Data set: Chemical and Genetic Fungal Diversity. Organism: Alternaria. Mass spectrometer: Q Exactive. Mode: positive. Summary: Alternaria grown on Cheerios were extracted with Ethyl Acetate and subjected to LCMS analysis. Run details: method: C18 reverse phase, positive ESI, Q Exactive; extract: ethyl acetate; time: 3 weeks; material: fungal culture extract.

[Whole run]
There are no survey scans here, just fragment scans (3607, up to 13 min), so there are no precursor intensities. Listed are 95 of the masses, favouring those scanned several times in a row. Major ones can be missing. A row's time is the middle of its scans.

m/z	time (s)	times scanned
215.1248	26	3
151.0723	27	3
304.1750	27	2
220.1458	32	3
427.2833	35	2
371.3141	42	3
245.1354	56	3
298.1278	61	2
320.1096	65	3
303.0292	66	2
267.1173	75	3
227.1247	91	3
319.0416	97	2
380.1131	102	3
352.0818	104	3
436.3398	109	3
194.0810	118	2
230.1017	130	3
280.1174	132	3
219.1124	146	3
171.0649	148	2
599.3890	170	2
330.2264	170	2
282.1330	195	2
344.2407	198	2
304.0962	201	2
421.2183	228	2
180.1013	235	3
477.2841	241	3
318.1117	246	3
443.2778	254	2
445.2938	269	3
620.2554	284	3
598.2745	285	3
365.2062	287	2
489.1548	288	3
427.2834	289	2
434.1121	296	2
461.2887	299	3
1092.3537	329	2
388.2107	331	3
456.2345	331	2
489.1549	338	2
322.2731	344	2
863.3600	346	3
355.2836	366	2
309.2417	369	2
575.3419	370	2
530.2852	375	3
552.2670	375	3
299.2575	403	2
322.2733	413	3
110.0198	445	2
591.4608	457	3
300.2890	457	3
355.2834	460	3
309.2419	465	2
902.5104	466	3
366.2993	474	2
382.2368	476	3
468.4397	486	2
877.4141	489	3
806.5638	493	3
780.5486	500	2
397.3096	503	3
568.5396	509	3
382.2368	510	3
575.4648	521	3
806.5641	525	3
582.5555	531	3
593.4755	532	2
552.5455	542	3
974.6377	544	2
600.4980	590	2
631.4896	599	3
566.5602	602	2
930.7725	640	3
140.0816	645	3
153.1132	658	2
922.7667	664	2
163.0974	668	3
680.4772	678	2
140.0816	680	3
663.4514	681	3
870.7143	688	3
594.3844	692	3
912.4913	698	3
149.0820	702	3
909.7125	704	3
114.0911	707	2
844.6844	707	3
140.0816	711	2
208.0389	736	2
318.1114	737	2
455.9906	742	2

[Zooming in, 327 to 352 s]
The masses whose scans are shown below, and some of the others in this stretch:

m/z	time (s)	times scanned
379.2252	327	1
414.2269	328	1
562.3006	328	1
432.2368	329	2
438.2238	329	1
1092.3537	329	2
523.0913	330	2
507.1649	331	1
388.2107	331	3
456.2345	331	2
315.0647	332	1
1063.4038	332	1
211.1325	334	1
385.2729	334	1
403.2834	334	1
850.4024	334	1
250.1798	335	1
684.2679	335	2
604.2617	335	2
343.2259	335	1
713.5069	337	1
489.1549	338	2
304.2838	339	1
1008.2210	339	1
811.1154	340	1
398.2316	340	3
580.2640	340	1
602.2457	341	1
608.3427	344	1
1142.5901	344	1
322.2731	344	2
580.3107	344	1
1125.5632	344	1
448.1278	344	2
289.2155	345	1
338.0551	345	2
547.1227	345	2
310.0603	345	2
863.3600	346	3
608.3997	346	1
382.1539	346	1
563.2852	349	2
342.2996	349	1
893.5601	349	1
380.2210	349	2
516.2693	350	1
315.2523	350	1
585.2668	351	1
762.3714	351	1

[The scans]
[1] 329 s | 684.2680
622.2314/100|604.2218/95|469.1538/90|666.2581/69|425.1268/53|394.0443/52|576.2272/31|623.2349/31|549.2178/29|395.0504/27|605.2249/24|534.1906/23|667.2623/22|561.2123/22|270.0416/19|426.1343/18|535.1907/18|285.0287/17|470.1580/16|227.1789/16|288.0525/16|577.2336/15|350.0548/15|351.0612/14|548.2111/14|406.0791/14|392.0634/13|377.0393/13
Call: Precursor loses H2O to 666.2581. Formula: undetermined. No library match.

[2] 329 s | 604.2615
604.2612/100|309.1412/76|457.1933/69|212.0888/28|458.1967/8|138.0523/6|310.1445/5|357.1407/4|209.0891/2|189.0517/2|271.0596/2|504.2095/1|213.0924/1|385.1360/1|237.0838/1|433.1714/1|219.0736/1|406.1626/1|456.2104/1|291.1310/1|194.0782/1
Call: C31H39N3NaO8+; most likely C31H39N3O8 as [M+Na]+. No structure assigned. Estimated probability 0.78.
Peak assignments:
138.0523 = C5H9NNaO2+
212.0888 = C8H15NNaO4+
309.1412 = C13H22N2NaO5+
357.1407 = C17H22N2NaO5+
457.1933 = C22H30N2NaO7+
604.2612 = C31H39N3NaO8+ (precursor)

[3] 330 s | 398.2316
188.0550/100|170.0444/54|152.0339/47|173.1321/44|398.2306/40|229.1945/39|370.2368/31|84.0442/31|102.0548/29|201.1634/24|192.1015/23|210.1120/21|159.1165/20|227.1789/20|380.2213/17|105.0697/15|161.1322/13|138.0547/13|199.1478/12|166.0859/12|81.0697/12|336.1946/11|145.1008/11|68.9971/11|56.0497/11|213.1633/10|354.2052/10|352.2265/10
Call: C24H32NO4+; most likely C24H31NO4 as [M+H]+. No structure assigned. Estimated probability 0.92. Likely class: Pyrrolines.
Structure candidates for C24H31NO4 [M+H]+, most likely first:
Altercrasin E, CC=CC1C=C2C=CC3CC(C)CCC3C2(C)C(=O)C12C(=O)NC(C(C)O)C2=O (0.15)
CC=CC=CC1C=CC2CC(C)C=CC2C1(C)C(O)=C1C(=O)NC(C(C)O)C1=O (in silico) (0.10)
other (0.75)
Peak assignments:
56.0497 = C3H6N+
68.9971 = C3HO2+
81.0697 = C6H9+
84.0442 = C4H6NO+
102.0548 = C4H8NO2+
105.0697 = C8H9+
138.0547 = C7H8NO2+
145.1008 = C11H13+
152.0339 = C7H6NO3+
159.1165 = C12H15+
161.1322 = C12H17+
166.0859 = C9H12NO2+
170.0444 = C7H8NO4+
173.1321 = C13H17+
192.1015 = C11H14NO2+
199.1478 = C15H19+
201.1634 = C15H21+
210.1120 = C11H16NO3+
213.1633 = C16H21+
227.1789 = C17H23+
229.1945 = C17H25+
336.1946 = C22H26NO2+ (C2H6O2 lost)
352.2265 = C23H30NO2+ (CH2O2 lost)
354.2052 = C22H28NO3+ (C2H4O lost)
370.2368 = C23H32NO3+ (CO lost)
380.2213 = C24H30NO3+ (H2O lost)
398.2306 = C24H32NO4+ (precursor)

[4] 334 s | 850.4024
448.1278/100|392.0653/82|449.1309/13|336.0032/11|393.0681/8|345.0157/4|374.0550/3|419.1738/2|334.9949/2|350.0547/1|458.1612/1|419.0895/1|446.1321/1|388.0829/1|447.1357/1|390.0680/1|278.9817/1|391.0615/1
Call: Best ion formula, uncertain: C46H60NO14+. Another ion of the same compound would help confirm this.

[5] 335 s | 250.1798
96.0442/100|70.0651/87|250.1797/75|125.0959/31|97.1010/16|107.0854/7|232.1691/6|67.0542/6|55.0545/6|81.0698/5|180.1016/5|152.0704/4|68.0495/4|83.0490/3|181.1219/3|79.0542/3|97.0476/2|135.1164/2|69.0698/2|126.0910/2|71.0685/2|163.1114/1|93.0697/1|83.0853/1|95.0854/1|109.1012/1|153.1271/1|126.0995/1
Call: Tentatively 1-(2,3-dihydro-1H-pyrrol-1-yl)-2-methyldec-8-ene-1,3-dione, CC=CCCCCC(=O)C(C)C(=O)N1C=CCC1 (C15H23NO2, [M+H]+). Estimated probability 0.51. Likely class: Organooxygen compounds.
Structure candidates for C15H23NO2 [M+H]+, most likely first:
1-(2,3-dihydro-1H-pyrrol-1-yl)-2-methyldec-8-ene-1,3-dione, CC=CCCCCC(=O)C(C)C(=O)N1C=CCC1 (0.51)
other (0.49)
Peak assignments:
55.0545 = C4H7+
67.0542 = C5H7+
70.0651 = C4H8N+
81.0698 = C6H9+
96.0442 = C5H6NO+
97.1010 = C7H13+
107.0854 = C8H11+
125.0959 = C8H13O+
180.1016 = C10H14NO2+ (C5H10 lost)
232.1691 = C15H22NO+ (H2O lost)
250.1797 = C15H24NO2+ (precursor)

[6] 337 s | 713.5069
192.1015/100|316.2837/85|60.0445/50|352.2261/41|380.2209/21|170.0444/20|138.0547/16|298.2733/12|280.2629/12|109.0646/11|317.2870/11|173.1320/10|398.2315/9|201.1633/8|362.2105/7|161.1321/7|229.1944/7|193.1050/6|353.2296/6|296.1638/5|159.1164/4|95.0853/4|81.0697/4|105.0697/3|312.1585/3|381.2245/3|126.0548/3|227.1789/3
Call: Low-mass fragments fit 173.1320 C13H17+, 170.0444 C7H8NO4+, 161.1321 C12H17+, 138.0547 C7H8NO2+, 109.0646 C7H9O+, 60.0445 C2H6NO+. Formula: undetermined. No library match.

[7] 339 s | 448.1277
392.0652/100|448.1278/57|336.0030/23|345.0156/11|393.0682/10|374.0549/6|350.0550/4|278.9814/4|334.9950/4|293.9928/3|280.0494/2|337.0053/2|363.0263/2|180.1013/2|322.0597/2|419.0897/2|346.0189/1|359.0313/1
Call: Reads as metal adduct ion. Estimated probability 0.50.

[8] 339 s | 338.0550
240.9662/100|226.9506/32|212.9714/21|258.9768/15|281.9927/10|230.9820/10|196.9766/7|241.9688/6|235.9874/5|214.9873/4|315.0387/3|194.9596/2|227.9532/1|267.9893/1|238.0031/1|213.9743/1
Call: Reads as inorganic or metal-containing ion. Estimated probability 0.80.

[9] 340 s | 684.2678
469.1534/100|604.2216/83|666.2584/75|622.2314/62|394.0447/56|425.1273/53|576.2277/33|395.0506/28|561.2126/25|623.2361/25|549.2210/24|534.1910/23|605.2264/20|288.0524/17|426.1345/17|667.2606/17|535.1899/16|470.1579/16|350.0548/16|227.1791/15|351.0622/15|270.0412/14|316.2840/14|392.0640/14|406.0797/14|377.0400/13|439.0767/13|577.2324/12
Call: Precursor loses H2O to 666.2584. Formula: undetermined. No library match.

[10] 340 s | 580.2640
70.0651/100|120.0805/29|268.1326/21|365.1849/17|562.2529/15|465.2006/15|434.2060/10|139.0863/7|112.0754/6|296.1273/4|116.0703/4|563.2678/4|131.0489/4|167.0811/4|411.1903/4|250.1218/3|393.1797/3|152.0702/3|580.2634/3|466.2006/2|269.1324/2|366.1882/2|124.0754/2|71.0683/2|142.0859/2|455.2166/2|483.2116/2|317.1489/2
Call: C31H38N3O8+; most likely C31H37N3O8 as [M+H]+. No structure assigned. Estimated probability 1.00. Likely class: Peptidomimetics.
Structure candidates for C31H37N3O8 [M+H]+, most likely first:
CC(C)C1OC(=O)C(Cc2ccccc2)NC(=O)C(Cc2ccccc2)OC(=O)C2CCCN2C(=O)C(CO)NC1=O (in silico) (0.10)
other (0.90)
Peak assignments:
70.0651 = C4H8N+
112.0754 = C6H10NO+
116.0703 = C5H10NO2+
120.0805 = C8H10N+
139.0863 = C7H11N2O+
268.1326 = C17H18NO2+
296.1273 = C18H18NO3+
365.1849 = C22H25N2O3+
434.2060 = C25H28N3O4+
465.2006 = C26H29N2O6+
562.2529 = C31H36N3O7+ (H2O lost)
580.2634 = C31H38N3O8+ (precursor)

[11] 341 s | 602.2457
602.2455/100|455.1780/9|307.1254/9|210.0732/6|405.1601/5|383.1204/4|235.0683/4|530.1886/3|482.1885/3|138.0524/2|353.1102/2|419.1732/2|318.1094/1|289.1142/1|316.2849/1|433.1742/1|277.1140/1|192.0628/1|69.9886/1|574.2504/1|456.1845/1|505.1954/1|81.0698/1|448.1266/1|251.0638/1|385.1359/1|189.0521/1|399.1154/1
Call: Appears at about the same time as scan 10, and together they fit one molecule, C31H37N3O8, as [M+H]+ there and [M+Na]+ here. That would make the ion C31H37N3NaO8+.
Peak assignments:
81.0698 = C6H9+
138.0524 = C5H9NNaO2+
189.0521 = C9H10NaO3+
192.0628 = C8H11NNaO3+
210.0732 = C8H13NNaO4+
235.0683 = C9H12N2NaO4+
251.0638 = C9H12N2NaO5+
289.1142 = C12H19NO7+•
307.1254 = C13H20N2NaO5+
318.1094 = C18H17NNaO3+
353.1102 = C17H18N2NaO5+
383.1204 = C18H20N2NaO6+
385.1359 = C18H22N2NaO6+
399.1154 = C18H20N2NaO7+
433.1742 = C25H25N2O5+
455.1780 = C22H28N2NaO7+
482.1885 = C23H29N3NaO7+
505.1954 = C28H29N2O7+ (C3H8NNaO lost)
530.1886 = C27H29N3NaO7+ (C4H8O lost)
574.2504 = C30H37N3NaO7+ (CO lost)
602.2455 = C31H37N3NaO8+ (precursor)

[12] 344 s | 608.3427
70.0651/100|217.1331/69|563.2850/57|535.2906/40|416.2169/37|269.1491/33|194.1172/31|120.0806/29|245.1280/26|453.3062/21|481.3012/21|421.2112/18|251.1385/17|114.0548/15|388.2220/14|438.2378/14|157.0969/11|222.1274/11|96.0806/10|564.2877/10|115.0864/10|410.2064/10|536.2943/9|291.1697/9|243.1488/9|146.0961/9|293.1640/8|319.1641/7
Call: C33H46N5O6+; most likely C33H45N5O6 as [M+H]+. No structure assigned. This scan alone may not settle the call. Estimated probability 0.77.
Peak assignments:
70.0651 = C4H8N+
96.0806 = C6H10N+
114.0548 = C5H8NO2+
115.0864 = C5H11N2O+
120.0806 = C8H10N+
146.0961 = C10H12N+
157.0969 = C7H13N2O2+
194.1172 = C11H16NO2+
217.1331 = C13H17N2O+
222.1274 = C16H16N+
243.1488 = C15H19N2O+
245.1280 = C14H17N2O2+
251.1385 = C13H19N2O3+
269.1491 = C13H21N2O4+
291.1697 = C16H23N2O3+
293.1640 = C19H21N2O+
319.1641 = C17H23N2O4+
388.2220 = C21H30N3O4+
410.2064 = C23H28N3O4+
416.2169 = C22H30N3O5+
421.2112 = C25H29N2O4+
438.2378 = C25H32N3O4+
453.3062 = C23H41N4O5+
481.3012 = C24H41N4O6+
535.2906 = C30H39N4O5+ (C3H7NO lost)
563.2850 = C31H39N4O6+ (C2H7N lost)

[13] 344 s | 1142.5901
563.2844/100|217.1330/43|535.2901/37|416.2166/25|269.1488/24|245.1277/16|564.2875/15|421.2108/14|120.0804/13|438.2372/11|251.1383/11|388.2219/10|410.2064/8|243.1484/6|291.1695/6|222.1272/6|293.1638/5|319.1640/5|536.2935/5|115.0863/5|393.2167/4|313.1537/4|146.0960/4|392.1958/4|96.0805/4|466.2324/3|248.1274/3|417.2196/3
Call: C62H80N9O12+; most likely C31H38N4O6 as [2M+NH4]+. No structure assigned. Another ion of the same compound would help confirm this. Estimated probability 0.93.
Peak assignments:
115.0863 = C5H11N2O+
120.0804 = C8H10N+
146.0960 = C10H12N+
217.1330 = C13H17N2O+
222.1272 = C16H16N+
243.1484 = C15H19N2O+
245.1277 = C14H17N2O2+
251.1383 = C13H19N2O3+
269.1488 = C13H21N2O4+
291.1695 = C16H23N2O3+
293.1638 = C19H21N2O+
313.1537 = C18H21N2O3+
319.1640 = C17H23N2O4+
388.2219 = C21H30N3O4+
393.2167 = C24H29N2O3+
410.2064 = C23H28N3O4+
416.2166 = C22H30N3O5+
421.2108 = C25H29N2O4+
438.2372 = C25H32N3O4+

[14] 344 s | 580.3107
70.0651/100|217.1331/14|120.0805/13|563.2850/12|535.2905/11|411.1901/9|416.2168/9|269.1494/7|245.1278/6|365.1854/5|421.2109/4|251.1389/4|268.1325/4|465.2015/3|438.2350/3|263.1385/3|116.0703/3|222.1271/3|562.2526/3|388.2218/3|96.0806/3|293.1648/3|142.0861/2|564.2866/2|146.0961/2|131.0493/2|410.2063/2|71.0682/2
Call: C31H42N5O6+; most likely C31H38N4O6 as [M+NH4]+. No structure assigned. Estimated probability 1.00. Likely class: Peptidomimetics.
Peak assignments:
70.0651 = C4H8N+
120.0805 = C8H10N+
217.1331 = C13H17N2O+
245.1278 = C14H17N2O2+
269.1494 = C13H21N2O4+
365.1854 = C22H25N2O3+
411.1901 = C23H27N2O5+
416.2168 = C22H30N3O5+
535.2905 = C30H39N4O5+ (CH3NO lost)
563.2850 = C31H39N4O6+ (NH3 lost)

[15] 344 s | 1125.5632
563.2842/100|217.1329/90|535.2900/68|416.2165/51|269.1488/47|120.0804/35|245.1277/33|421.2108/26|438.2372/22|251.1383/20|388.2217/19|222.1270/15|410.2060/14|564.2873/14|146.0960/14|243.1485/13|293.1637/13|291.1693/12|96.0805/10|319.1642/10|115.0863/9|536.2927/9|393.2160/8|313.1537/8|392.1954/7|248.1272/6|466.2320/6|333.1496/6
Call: Comes out with scan 13, and the two masses fit one molecule, C31H38N4O6, as [2M+NH4]+ there and [2M+H]+ here. So this ion is probably C62H77N8O12+.
Peak assignments:
96.0805 = C6H10N+
115.0863 = C5H11N2O+
120.0804 = C8H10N+
146.0960 = C10H12N+
217.1329 = C13H17N2O+
222.1270 = C16H16N+
243.1485 = C15H19N2O+
245.1277 = C14H17N2O2+
248.1272 = C14H18NO3+
251.1383 = C13H19N2O3+
269.1488 = C13H21N2O4+
291.1693 = C16H23N2O3+
293.1637 = C19H21N2O+
313.1537 = C18H21N2O3+
319.1642 = C17H23N2O4+
333.1496 = C10H25N2O10+
388.2217 = C21H30N3O4+
392.1954 = C23H26N3O3+
393.2160 = C24H29N2O3+
410.2060 = C23H28N3O4+
416.2165 = C22H30N3O5+
421.2108 = C25H29N2O4+
438.2372 = C25H32N3O4+
466.2320 = C26H32N3O5+

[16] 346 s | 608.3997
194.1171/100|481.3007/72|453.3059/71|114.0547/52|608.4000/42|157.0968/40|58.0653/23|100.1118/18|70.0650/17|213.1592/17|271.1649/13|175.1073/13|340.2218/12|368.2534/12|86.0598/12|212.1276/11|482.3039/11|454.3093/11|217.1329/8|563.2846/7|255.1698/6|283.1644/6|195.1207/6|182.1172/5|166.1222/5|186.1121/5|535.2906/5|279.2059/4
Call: C31H54N5O7+; most likely C31H53N5O7 as [M+H]+. No structure assigned. Estimated probability 1.00.
Structure candidates for C31H53N5O7 [M+H]+, most likely first:
CCC(C)C1NC(=O)C2CCCN2C(=O)C(C(C)CC)OC(=O)CCNC(=O)C(C)N(C)C(=O)C(C(C)CC)N(C)C1=O (0.07)
CCC(C)C1N=C(O)C2CCCN2C(=O)C(CC(C)C)OC(=O)CCN=C(O)C(C)N(C)C(=O)C(C(C)CC)N(C)C1=O (0.06)
other (0.87)
Peak assignments:
58.0653 = C3H8N+
70.0650 = C4H8N+
86.0598 = C4H8NO+
100.1118 = C6H14N+
114.0547 = C5H8NO2+
157.0968 = C7H13N2O2+
166.1222 = C10H16NO+
175.1073 = C7H15N2O3+
182.1172 = C10H16NO2+
186.1121 = C9H16NO3+
194.1171 = C11H16NO2+
212.1276 = C11H18NO3+
213.1592 = C11H21N2O2+
217.1329 = C13H17N2O+
255.1698 = C13H23N2O3+
271.1649 = C13H23N2O4+
279.2059 = C16H27N2O2+
283.1644 = C14H23N2O4+
340.2218 = C17H30N3O4+
368.2534 = C19H34N3O4+
453.3059 = C23H41N4O5+
481.3007 = C24H41N4O6+
608.4000 = C31H54N5O7+ (precursor)

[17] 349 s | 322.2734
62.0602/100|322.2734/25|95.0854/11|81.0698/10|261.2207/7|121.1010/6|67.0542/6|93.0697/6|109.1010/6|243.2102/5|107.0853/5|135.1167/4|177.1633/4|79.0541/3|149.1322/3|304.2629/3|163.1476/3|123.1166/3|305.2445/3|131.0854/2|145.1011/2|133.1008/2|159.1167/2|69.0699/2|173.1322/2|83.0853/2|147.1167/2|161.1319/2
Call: A weak lead: NAE 18:3, C20H35NO2, [M+H]+. Estimated probability 0.98.
Peak assignments:
62.0602 = C2H8NO+
67.0542 = C5H7+
81.0698 = C6H9+
93.0697 = C7H9+
95.0854 = C7H11+
107.0853 = C8H11+
109.1010 = C8H13+
121.1010 = C9H13+
135.1167 = C10H15+
243.2102 = C18H27+
261.2207 = C18H29O+ (C2H7NO lost)
322.2734 = C20H36NO2+ (precursor)

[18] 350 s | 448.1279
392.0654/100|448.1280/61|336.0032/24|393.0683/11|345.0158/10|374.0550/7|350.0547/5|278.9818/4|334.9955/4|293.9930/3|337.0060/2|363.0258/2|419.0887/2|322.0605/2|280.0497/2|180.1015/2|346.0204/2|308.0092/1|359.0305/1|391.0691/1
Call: Reads as metal adduct ion. Estimated probability 0.50.

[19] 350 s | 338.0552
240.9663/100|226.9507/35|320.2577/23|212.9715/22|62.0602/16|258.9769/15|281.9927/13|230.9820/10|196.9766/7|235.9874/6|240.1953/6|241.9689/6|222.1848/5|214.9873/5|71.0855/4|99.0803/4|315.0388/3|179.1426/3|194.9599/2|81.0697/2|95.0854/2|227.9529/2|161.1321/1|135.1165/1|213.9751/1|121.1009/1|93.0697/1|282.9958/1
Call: Reads as inorganic or metal-containing ion. This scan alone may not settle the call. Estimated probability 0.78.

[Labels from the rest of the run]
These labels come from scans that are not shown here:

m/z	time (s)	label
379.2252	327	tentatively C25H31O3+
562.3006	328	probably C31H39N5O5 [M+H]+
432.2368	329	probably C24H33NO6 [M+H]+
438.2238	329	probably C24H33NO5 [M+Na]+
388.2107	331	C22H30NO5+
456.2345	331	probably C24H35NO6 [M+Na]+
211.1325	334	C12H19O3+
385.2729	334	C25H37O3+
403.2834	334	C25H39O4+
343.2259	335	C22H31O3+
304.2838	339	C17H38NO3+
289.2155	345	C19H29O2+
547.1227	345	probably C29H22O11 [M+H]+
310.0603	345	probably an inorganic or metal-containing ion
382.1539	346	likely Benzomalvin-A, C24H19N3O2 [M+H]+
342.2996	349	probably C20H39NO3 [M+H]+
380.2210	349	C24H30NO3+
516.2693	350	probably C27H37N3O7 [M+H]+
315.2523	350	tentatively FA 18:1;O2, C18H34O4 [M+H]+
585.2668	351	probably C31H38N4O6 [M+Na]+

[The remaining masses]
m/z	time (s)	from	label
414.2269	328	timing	probably [M+H-H2O]+ of the molecule that gives 432.2368 (C24H33NO6)
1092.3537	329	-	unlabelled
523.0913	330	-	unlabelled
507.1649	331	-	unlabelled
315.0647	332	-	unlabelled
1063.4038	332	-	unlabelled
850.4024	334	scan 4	tentatively C46H60NO14+
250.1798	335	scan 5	tentatively 1-(2,3-dihydro-1H-pyrrol-1-yl)-2-methyldec-8-ene-1,3-dione, C15H23NO2 [M+H]+
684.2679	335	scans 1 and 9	unlabelled
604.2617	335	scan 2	probably C31H39N3O8 [M+Na]+
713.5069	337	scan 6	unlabelled
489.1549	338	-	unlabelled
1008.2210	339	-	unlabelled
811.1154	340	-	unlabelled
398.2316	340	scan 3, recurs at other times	probably C24H31NO4 [M+H]+ (perhaps background, or a peak's tail)
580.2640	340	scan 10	probably C31H37N3O8 [M+H]+
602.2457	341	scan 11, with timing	probably [M+Na]+ of the molecule that gives 580.2640 (C31H37N3O8)
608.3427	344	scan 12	probably C33H45N5O6 [M+H]+
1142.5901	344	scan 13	probably C31H38N4O6 [2M+NH4]+
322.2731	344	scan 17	tentatively NAE 18:3, C20H35NO2 [M+H]+
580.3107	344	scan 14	probably C31H38N4O6 [M+NH4]+
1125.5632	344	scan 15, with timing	probably [2M+H]+ of the molecule that gives 580.3107 (C31H38N4O6)
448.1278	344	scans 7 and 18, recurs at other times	probably a metal adduct ion (perhaps background, or a peak's tail)
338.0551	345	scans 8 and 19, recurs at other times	probably an inorganic or metal-containing ion (perhaps background, or a peak's tail)
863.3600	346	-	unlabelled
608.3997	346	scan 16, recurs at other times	probably C31H53N5O7 [M+H]+ (perhaps background, or a peak's tail)
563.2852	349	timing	probably [M+H]+ of the molecule that gives 580.3107 (C31H38N4O6)
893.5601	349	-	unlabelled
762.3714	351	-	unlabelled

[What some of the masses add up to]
- At 329 s, 2 masses probably come from one molecule, C24H33NO6: 432.2368 [M+H]+ and 414.2269 [M+H-H2O]+.
- At 340 s, 2 masses probably come from one molecule, C31H37N3O8: 580.2640 [M+H]+ and 602.2457 [M+Na]+.
- At 344 s, 3 masses probably come from one molecule, C31H38N4O6: 580.3107 [M+NH4]+, 563.2852 [M+H]+ and 1125.5632 [2M+H]+.